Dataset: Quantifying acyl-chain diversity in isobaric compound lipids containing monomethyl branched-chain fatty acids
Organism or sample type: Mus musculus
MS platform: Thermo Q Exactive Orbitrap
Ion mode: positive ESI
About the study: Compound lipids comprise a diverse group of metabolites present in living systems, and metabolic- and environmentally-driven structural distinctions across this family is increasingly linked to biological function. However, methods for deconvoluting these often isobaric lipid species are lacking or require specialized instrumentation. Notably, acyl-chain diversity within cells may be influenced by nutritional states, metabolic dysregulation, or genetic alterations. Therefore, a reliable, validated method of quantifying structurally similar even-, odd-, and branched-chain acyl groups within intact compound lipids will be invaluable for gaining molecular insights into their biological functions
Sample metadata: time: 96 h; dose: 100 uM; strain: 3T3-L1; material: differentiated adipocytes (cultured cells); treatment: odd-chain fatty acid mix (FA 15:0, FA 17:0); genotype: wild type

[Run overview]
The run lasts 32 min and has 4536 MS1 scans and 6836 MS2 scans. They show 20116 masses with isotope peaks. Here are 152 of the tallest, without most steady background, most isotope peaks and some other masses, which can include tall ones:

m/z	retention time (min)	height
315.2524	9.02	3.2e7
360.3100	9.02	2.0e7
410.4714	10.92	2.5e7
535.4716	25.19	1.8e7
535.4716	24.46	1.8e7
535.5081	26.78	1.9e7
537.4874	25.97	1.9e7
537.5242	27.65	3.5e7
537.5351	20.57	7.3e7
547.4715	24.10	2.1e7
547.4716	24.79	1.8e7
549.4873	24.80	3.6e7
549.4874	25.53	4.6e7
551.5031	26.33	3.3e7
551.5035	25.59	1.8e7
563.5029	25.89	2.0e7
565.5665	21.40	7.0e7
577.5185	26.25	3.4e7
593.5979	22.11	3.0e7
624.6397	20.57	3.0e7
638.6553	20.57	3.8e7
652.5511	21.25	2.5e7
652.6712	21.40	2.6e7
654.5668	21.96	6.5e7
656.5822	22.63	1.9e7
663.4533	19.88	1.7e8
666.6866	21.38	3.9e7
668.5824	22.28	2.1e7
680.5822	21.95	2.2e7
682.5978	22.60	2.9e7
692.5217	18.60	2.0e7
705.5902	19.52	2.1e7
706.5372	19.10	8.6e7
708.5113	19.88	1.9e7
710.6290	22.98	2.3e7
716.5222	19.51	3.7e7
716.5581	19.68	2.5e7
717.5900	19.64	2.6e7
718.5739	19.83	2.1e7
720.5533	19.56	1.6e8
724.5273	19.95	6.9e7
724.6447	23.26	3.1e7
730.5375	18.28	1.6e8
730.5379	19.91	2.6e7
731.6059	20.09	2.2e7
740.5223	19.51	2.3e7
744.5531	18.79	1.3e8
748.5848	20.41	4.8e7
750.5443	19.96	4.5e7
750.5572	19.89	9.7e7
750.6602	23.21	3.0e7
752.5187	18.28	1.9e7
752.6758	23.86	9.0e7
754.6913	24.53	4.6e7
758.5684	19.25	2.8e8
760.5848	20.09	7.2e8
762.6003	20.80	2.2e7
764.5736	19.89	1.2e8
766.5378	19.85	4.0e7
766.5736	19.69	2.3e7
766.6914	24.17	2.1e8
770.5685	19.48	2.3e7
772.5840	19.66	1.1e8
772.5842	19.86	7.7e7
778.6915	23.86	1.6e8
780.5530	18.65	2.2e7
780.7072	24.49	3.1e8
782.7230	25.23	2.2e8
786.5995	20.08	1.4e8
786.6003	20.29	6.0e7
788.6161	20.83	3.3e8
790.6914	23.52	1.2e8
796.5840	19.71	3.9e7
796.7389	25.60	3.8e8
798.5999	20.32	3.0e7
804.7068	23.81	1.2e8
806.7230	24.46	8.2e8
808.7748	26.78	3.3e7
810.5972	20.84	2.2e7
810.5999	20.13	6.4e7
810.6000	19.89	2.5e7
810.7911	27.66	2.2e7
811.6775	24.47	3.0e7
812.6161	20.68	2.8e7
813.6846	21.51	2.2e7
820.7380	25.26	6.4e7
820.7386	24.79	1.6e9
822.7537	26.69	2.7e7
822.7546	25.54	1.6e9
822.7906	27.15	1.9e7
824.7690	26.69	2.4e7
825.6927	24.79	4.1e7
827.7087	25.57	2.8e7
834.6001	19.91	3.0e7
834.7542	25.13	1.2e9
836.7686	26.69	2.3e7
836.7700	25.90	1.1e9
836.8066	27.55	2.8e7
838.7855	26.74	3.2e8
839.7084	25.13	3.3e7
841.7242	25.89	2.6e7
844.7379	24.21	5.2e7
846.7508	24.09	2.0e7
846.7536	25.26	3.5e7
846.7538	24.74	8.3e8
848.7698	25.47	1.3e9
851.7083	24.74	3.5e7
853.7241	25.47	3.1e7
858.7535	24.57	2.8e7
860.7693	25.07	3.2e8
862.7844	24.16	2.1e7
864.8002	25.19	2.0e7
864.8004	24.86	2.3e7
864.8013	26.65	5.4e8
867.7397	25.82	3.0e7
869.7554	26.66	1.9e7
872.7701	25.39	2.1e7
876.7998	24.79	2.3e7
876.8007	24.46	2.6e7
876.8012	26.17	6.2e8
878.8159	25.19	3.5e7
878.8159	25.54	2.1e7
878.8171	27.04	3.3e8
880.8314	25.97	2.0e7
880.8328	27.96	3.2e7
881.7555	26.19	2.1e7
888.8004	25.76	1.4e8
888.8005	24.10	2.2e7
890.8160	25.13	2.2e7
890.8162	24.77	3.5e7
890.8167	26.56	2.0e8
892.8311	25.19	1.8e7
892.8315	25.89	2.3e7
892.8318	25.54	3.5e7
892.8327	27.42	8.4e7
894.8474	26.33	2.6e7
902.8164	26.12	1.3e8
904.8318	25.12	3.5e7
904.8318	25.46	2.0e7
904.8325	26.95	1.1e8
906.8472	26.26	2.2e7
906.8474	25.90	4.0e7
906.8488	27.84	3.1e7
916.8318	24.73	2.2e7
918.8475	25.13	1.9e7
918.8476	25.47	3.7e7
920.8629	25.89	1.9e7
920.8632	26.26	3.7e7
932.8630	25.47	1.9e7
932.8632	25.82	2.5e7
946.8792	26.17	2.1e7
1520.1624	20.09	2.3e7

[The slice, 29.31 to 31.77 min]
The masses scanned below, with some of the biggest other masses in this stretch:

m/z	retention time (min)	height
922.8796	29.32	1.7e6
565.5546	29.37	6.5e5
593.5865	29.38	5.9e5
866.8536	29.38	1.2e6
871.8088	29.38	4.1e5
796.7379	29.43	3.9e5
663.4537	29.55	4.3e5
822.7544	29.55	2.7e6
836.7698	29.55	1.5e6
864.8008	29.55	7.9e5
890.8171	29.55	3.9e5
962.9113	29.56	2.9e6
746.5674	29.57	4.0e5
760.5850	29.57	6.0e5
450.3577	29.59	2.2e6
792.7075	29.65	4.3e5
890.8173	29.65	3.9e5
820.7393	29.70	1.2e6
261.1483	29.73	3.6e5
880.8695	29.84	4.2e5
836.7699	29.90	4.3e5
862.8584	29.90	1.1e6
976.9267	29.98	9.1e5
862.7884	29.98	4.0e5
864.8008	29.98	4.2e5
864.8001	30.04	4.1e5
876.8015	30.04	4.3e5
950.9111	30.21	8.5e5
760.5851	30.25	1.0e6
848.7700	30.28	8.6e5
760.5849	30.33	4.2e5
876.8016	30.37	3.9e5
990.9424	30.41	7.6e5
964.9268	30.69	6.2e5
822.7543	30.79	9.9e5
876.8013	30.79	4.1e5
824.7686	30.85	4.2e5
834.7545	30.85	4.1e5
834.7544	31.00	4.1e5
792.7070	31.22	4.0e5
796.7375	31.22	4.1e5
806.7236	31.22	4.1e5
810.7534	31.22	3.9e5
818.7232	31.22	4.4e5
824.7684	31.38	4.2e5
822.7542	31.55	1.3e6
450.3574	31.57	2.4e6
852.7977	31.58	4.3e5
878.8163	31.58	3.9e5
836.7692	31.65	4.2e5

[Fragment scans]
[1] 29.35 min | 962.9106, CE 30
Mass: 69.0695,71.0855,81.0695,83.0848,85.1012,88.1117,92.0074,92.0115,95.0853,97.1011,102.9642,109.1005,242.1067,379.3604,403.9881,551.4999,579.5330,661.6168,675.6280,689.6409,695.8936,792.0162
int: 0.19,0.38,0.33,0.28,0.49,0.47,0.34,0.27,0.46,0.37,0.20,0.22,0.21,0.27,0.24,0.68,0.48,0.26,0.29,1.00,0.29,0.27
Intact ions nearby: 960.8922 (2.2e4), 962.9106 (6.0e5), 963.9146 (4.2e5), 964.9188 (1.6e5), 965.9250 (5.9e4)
The ion is C61H120NO6+. Confidence 1.00.
Peak formulas, by exact mass:
689.6409 = C45H85O4+
675.6280 = C44H83O4+
579.5330 = C37H71O4+
109.1005 = C8H13+
97.1011 = C7H13+
95.0853 = C7H11+
85.1012 = C6H13+
83.0848 = C6H11+
81.0695 = C6H9+
71.0855 = C5H11+
69.0695 = C5H9+

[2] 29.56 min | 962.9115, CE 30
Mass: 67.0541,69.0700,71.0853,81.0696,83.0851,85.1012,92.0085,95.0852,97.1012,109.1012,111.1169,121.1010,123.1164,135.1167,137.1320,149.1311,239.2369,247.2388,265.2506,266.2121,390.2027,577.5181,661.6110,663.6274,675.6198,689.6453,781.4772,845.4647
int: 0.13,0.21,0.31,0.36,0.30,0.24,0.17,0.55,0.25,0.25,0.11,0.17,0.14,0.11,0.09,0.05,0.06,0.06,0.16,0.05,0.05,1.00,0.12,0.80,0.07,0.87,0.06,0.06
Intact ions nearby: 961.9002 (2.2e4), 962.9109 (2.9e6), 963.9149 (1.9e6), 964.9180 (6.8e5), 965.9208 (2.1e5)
triacylglycerol; TG 58:1; C61H116O6; [M+NH4]+. Only the total of carbons and double bonds is known.
Peak formulas, by exact mass:
663.6274 = C43H83O4+
661.6110 = C43H81O4+
577.5181 = C37H69O4+
239.2369 = C16H31O+
137.1320 = C10H17+
135.1167 = C10H15+
123.1164 = C9H15+
121.1010 = C9H13+
111.1169 = C8H15+
109.1012 = C8H13+
97.1012 = C7H13+
95.0852 = C7H11+
85.1012 = C6H13+
83.0851 = C6H11+
81.0696 = C6H9+
71.0853 = C5H11+
69.0700 = C5H9+
67.0541 = C5H7+

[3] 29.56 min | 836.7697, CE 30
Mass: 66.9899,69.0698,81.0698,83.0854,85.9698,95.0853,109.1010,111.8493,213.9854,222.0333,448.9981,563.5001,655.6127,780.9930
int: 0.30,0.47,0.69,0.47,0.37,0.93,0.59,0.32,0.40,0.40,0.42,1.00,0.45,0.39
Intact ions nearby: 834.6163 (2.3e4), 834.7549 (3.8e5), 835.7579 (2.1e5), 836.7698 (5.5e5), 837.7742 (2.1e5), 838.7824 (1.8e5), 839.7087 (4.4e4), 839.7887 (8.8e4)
Tentative composition C52H102NO6+.
Peak formulas, by exact mass:
563.5001 = C36H67O4+
109.1010 = C8H13+
95.0853 = C7H11+
83.0854 = C6H11+
81.0698 = C6H9+
69.0698 = C5H9+

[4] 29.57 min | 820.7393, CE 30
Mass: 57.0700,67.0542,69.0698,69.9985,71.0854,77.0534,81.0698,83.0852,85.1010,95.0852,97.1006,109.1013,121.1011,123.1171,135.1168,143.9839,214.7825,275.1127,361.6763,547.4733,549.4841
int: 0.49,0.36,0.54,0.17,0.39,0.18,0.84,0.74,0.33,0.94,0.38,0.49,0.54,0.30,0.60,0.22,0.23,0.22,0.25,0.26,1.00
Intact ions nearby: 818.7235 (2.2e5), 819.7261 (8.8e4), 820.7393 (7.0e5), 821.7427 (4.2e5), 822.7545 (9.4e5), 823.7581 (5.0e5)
Level 3: TG 48:2 | C51H94O6 | [M+NH4]+. Only the total of carbons and double bonds is known.
Peak formulas, by exact mass:
135.1168 = C10H15+
123.1171 = C9H15+
121.1011 = C9H13+
109.1013 = C8H13+
97.1006 = C7H13+
95.0852 = C7H11+
85.1010 = C6H13+
83.0852 = C6H11+
81.0698 = C6H9+
71.0854 = C5H11+
69.0698 = C5H9+
67.0542 = C5H7+
57.0700 = C4H9+

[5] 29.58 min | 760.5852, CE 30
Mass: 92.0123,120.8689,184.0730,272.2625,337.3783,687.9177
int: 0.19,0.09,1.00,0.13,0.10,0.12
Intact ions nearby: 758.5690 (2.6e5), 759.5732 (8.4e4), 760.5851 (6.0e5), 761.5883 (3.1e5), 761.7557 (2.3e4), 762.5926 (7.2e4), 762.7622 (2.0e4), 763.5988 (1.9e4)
PC 34:1, C42H82NO8P, [M+H]+; phosphatidylcholine by its class-specific fragments.
Peak formulas, by exact mass:
184.0730 = C5H15NO4P+

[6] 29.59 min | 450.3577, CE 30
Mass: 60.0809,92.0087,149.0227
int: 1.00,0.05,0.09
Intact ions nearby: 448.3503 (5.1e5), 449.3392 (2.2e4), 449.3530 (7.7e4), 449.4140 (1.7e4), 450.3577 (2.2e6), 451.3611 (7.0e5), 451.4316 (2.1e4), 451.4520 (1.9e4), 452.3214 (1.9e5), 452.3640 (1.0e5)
The ion is C27H48NO4+. Confidence 0.97.
Peak formulas, by exact mass:
149.0227 = C8H5O3+
60.0809 = C3H10N+

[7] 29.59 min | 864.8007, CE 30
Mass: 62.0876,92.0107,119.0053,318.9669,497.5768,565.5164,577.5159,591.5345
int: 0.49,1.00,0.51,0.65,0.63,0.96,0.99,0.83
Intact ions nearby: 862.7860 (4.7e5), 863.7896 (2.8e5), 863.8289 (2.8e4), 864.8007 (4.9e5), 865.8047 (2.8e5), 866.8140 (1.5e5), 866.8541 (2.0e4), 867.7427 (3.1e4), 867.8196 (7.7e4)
triacylglycerol; TG 51:1; C54H102O6; [M+NH4]+. Only the total of carbons and double bonds is known.
Peak formulas, by exact mass:
591.5345 = C38H71O4+
577.5159 = C37H69O4+
565.5164 = C36H69O4+

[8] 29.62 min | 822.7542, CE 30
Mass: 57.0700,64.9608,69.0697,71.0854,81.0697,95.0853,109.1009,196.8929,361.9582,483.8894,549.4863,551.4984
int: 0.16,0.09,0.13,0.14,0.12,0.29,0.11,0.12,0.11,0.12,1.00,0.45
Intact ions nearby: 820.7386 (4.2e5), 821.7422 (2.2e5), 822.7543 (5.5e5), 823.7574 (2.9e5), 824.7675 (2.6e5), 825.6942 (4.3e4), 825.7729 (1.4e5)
C51H100NO6+; most likely C51H96O6 as [M+NH4]+. No structure assigned. Confidence 0.95. Class: Glycerolipids.
Peak formulas, by exact mass:
549.4863 = C35H65O4+
109.1009 = C8H13+
95.0853 = C7H11+
81.0697 = C6H9+
71.0854 = C5H11+
69.0697 = C5H9+
57.0700 = C4H9+

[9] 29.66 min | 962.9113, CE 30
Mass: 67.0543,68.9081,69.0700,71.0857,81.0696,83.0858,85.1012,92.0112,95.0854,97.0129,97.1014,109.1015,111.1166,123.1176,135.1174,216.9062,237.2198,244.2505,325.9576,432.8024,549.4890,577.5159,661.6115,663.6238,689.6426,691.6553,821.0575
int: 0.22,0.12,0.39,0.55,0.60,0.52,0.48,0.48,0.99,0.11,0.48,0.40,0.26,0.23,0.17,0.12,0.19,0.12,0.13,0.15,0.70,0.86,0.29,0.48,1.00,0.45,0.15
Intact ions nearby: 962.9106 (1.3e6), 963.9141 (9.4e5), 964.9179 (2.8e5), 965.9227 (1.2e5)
Level 3: TG 58:1 | C61H116O6 | [M+NH4]+. Only the total of carbons and double bonds is known.
Peak formulas, by exact mass:
689.6426 = C45H85O4+
661.6115 = C43H81O4+
577.5159 = C37H69O4+
237.2198 = C16H29O+
135.1174 = C10H15+
111.1166 = C8H15+
109.1015 = C8H13+
97.1014 = C7H13+
95.0854 = C7H11+
85.1012 = C6H13+
83.0858 = C6H11+
81.0696 = C6H9+
71.0857 = C5H11+
69.0700 = C5H9+
67.0543 = C5H7+

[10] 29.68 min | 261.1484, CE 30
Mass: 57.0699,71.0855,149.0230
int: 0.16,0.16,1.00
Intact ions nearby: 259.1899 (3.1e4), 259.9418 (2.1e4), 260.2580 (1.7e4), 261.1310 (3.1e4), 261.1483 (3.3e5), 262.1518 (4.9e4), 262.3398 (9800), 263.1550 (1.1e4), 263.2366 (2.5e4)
The ion is C16H21O3+. Confidence 1.00.
Peak formulas, by exact mass:
149.0230 = C8H5O3+
71.0855 = C5H11+
57.0699 = C4H9+

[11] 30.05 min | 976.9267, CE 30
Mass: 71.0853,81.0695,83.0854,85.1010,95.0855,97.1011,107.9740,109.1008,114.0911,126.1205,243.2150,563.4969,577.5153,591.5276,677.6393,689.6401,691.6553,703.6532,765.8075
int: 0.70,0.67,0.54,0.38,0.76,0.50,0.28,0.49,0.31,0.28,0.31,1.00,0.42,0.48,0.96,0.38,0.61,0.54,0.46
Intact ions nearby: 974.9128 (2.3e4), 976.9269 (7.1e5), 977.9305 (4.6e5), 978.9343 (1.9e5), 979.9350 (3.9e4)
The ion is C62H122NO6+.

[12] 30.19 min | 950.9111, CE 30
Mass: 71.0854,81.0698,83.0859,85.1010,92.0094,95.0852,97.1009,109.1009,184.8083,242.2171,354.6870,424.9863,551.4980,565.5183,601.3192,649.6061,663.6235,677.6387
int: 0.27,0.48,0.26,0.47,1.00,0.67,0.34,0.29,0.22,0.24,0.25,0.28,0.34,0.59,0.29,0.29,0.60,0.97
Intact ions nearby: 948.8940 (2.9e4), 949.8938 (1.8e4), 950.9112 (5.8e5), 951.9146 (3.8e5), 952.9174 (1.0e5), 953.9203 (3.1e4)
Lipid: TG 57:0 (C60H116O6, [M+NH4]+). Only the total of carbons and double bonds is known.
Peak formulas, by exact mass:
565.5183 = C36H69O4+
109.1009 = C8H13+
97.1009 = C7H13+
95.0852 = C7H11+
85.1010 = C6H13+
83.0859 = C6H11+
81.0698 = C6H9+
71.0854 = C5H11+

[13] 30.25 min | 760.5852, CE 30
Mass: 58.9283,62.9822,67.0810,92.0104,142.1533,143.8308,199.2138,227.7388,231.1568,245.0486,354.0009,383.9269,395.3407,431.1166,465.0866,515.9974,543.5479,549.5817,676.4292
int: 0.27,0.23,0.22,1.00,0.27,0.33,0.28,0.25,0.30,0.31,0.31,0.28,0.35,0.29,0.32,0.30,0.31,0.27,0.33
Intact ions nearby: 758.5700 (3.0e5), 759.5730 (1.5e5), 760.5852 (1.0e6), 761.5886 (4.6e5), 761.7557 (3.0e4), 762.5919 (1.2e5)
Tentatively the lipid PC 34:1 (C42H82NO8P, [M+H]+). Some main peaks are unassigned, so the spectrum may be mixed.

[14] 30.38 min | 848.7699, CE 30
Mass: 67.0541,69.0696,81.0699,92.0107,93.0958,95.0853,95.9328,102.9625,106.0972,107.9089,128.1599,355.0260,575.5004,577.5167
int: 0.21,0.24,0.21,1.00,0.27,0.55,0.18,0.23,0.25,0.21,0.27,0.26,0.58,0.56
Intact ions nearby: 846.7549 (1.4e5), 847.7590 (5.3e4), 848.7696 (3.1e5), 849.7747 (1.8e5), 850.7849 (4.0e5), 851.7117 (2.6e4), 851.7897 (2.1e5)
Tentative composition C53H102NO6+.
Peak formulas, by exact mass:
577.5167 = C37H69O4+
575.5004 = C37H67O4+
95.0853 = C7H11+
81.0699 = C6H9+
69.0696 = C5H9+
67.0541 = C5H7+

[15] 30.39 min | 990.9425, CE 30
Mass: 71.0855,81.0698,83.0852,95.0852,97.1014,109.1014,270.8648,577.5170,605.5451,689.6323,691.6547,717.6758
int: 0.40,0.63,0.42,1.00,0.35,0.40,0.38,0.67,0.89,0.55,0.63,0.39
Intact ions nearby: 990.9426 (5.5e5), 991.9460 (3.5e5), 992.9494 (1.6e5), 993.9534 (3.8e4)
The ion is C63H124NO6+. Confidence 0.99. Class: Glycerolipids.
Peak formulas, by exact mass:
717.6758 = C47H89O4+
689.6323 = C44H83NO4+•
577.5170 = C37H69O4+
109.1014 = C8H13+
97.1014 = C7H13+
95.0852 = C7H11+
83.0852 = C6H11+
81.0698 = C6H9+
71.0855 = C5H11+

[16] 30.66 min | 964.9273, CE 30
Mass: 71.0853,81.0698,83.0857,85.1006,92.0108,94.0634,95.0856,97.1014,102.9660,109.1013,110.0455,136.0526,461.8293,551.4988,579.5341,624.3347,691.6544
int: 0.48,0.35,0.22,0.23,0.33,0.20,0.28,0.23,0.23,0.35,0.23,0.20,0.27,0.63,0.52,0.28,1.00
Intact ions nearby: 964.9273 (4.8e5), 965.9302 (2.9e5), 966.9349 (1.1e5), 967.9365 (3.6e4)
[M+NH4]+ of TG 58:0, C61H118O6 (rule-based lipid annotation). Sum composition; the individual chains are not resolved.
Peak formulas, by exact mass:
579.5341 = C37H71O4+
136.0526 = C8H8O2+•
110.0455 = C2H8NO4+
109.1013 = C8H13+
97.1014 = C7H13+
95.0856 = C7H11+
85.1006 = C6H13+
83.0857 = C6H11+
81.0698 = C6H9+
71.0853 = C5H11+

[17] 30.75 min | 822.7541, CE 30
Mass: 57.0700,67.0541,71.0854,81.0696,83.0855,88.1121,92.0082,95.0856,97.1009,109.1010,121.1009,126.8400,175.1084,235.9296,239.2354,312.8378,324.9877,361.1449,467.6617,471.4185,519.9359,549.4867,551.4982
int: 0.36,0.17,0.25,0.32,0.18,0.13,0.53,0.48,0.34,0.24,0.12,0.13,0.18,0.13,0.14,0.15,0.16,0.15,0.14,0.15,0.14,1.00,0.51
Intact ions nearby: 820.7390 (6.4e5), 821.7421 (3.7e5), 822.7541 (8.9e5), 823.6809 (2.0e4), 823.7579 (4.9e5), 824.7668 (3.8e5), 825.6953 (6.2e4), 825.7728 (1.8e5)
C51H100NO6+; most likely C51H96O6 as [M+NH4]+. No structure assigned. Confidence 0.95.
Peak formulas, by exact mass:
549.4867 = C35H65O4+
121.1009 = C9H13+
109.1010 = C8H13+
97.1009 = C7H13+
95.0856 = C7H11+
83.0855 = C6H11+
81.0696 = C6H9+
71.0854 = C5H11+
67.0541 = C5H7+
57.0700 = C4H9+

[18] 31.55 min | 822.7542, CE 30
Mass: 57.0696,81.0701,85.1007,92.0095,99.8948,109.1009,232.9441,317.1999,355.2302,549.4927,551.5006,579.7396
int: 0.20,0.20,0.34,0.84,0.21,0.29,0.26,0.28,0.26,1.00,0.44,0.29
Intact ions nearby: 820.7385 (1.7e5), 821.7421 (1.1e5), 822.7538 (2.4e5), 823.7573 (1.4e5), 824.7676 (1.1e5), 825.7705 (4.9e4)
The ion is C51H100NO6+. Confidence 0.98. Class: Glycerolipids.
Peak formulas, by exact mass:
551.5006 = C35H67O4+
109.1009 = C8H13+
85.1007 = C6H13+
81.0701 = C6H9+
57.0696 = C4H9+

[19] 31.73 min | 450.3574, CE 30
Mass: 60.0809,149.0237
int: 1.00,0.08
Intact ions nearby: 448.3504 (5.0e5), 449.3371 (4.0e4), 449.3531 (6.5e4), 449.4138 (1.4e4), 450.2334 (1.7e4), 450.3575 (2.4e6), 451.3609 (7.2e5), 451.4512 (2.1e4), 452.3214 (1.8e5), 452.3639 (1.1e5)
The ion is C27H48NO4+. A better scan would help confirm this. Confidence 0.90.
Peak formulas, by exact mass:
149.0237 = C8H5O3+
60.0809 = C3H10N+

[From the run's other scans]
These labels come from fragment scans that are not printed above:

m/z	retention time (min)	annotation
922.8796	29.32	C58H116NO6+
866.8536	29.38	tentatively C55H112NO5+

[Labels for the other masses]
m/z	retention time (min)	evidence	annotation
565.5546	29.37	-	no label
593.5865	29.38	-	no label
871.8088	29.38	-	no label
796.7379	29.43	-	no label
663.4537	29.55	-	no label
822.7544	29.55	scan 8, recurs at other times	probably C51H96O6 [M+NH4]+ (perhaps background, or a peak's tail)
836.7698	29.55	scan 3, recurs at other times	tentatively C52H102NO6+ (perhaps background, or a peak's tail)
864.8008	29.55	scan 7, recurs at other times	TG 51:1, C54H102O6 [M+NH4]+ (perhaps background, or a peak's tail)
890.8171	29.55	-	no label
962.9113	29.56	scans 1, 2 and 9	TG 58:1, C61H116O6 [M+NH4]+
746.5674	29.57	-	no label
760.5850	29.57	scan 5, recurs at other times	PC 34:1, C42H82NO8P [M+H]+ (perhaps background, or a peak's tail)
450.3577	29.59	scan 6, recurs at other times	C27H48NO4+ (perhaps background, or a peak's tail)
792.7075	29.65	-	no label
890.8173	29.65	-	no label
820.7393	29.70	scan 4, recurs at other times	TG 48:2, C51H94O6 [M+NH4]+ (perhaps background, or a peak's tail)
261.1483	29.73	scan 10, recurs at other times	C16H21O3+ (perhaps background, or a peak's tail)
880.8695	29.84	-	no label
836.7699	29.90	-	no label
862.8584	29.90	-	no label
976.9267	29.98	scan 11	probably C62H122NO6+
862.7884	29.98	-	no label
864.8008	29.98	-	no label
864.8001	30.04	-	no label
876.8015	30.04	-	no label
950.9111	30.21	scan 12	TG 57:0, C60H116O6 [M+NH4]+
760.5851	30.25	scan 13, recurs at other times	tentatively PC 34:1, C42H82NO8P [M+H]+ (the spectrum may be mixed) (perhaps background, or a peak's tail)
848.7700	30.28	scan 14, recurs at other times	tentatively C53H102NO6+ (perhaps background, or a peak's tail)
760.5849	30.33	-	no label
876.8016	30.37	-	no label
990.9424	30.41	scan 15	C63H124NO6+
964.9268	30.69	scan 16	TG 58:0, C61H118O6 [M+NH4]+
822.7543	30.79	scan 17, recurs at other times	probably C51H96O6 [M+NH4]+ (perhaps background, or a peak's tail)
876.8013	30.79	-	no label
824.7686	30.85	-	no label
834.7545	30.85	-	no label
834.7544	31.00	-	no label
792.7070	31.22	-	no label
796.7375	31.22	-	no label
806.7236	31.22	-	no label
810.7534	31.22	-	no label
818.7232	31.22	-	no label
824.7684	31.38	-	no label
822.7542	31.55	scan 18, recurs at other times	C51H100NO6+ (perhaps background, or a peak's tail)
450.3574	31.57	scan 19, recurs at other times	probably C27H48NO4+ (perhaps background, or a peak's tail)
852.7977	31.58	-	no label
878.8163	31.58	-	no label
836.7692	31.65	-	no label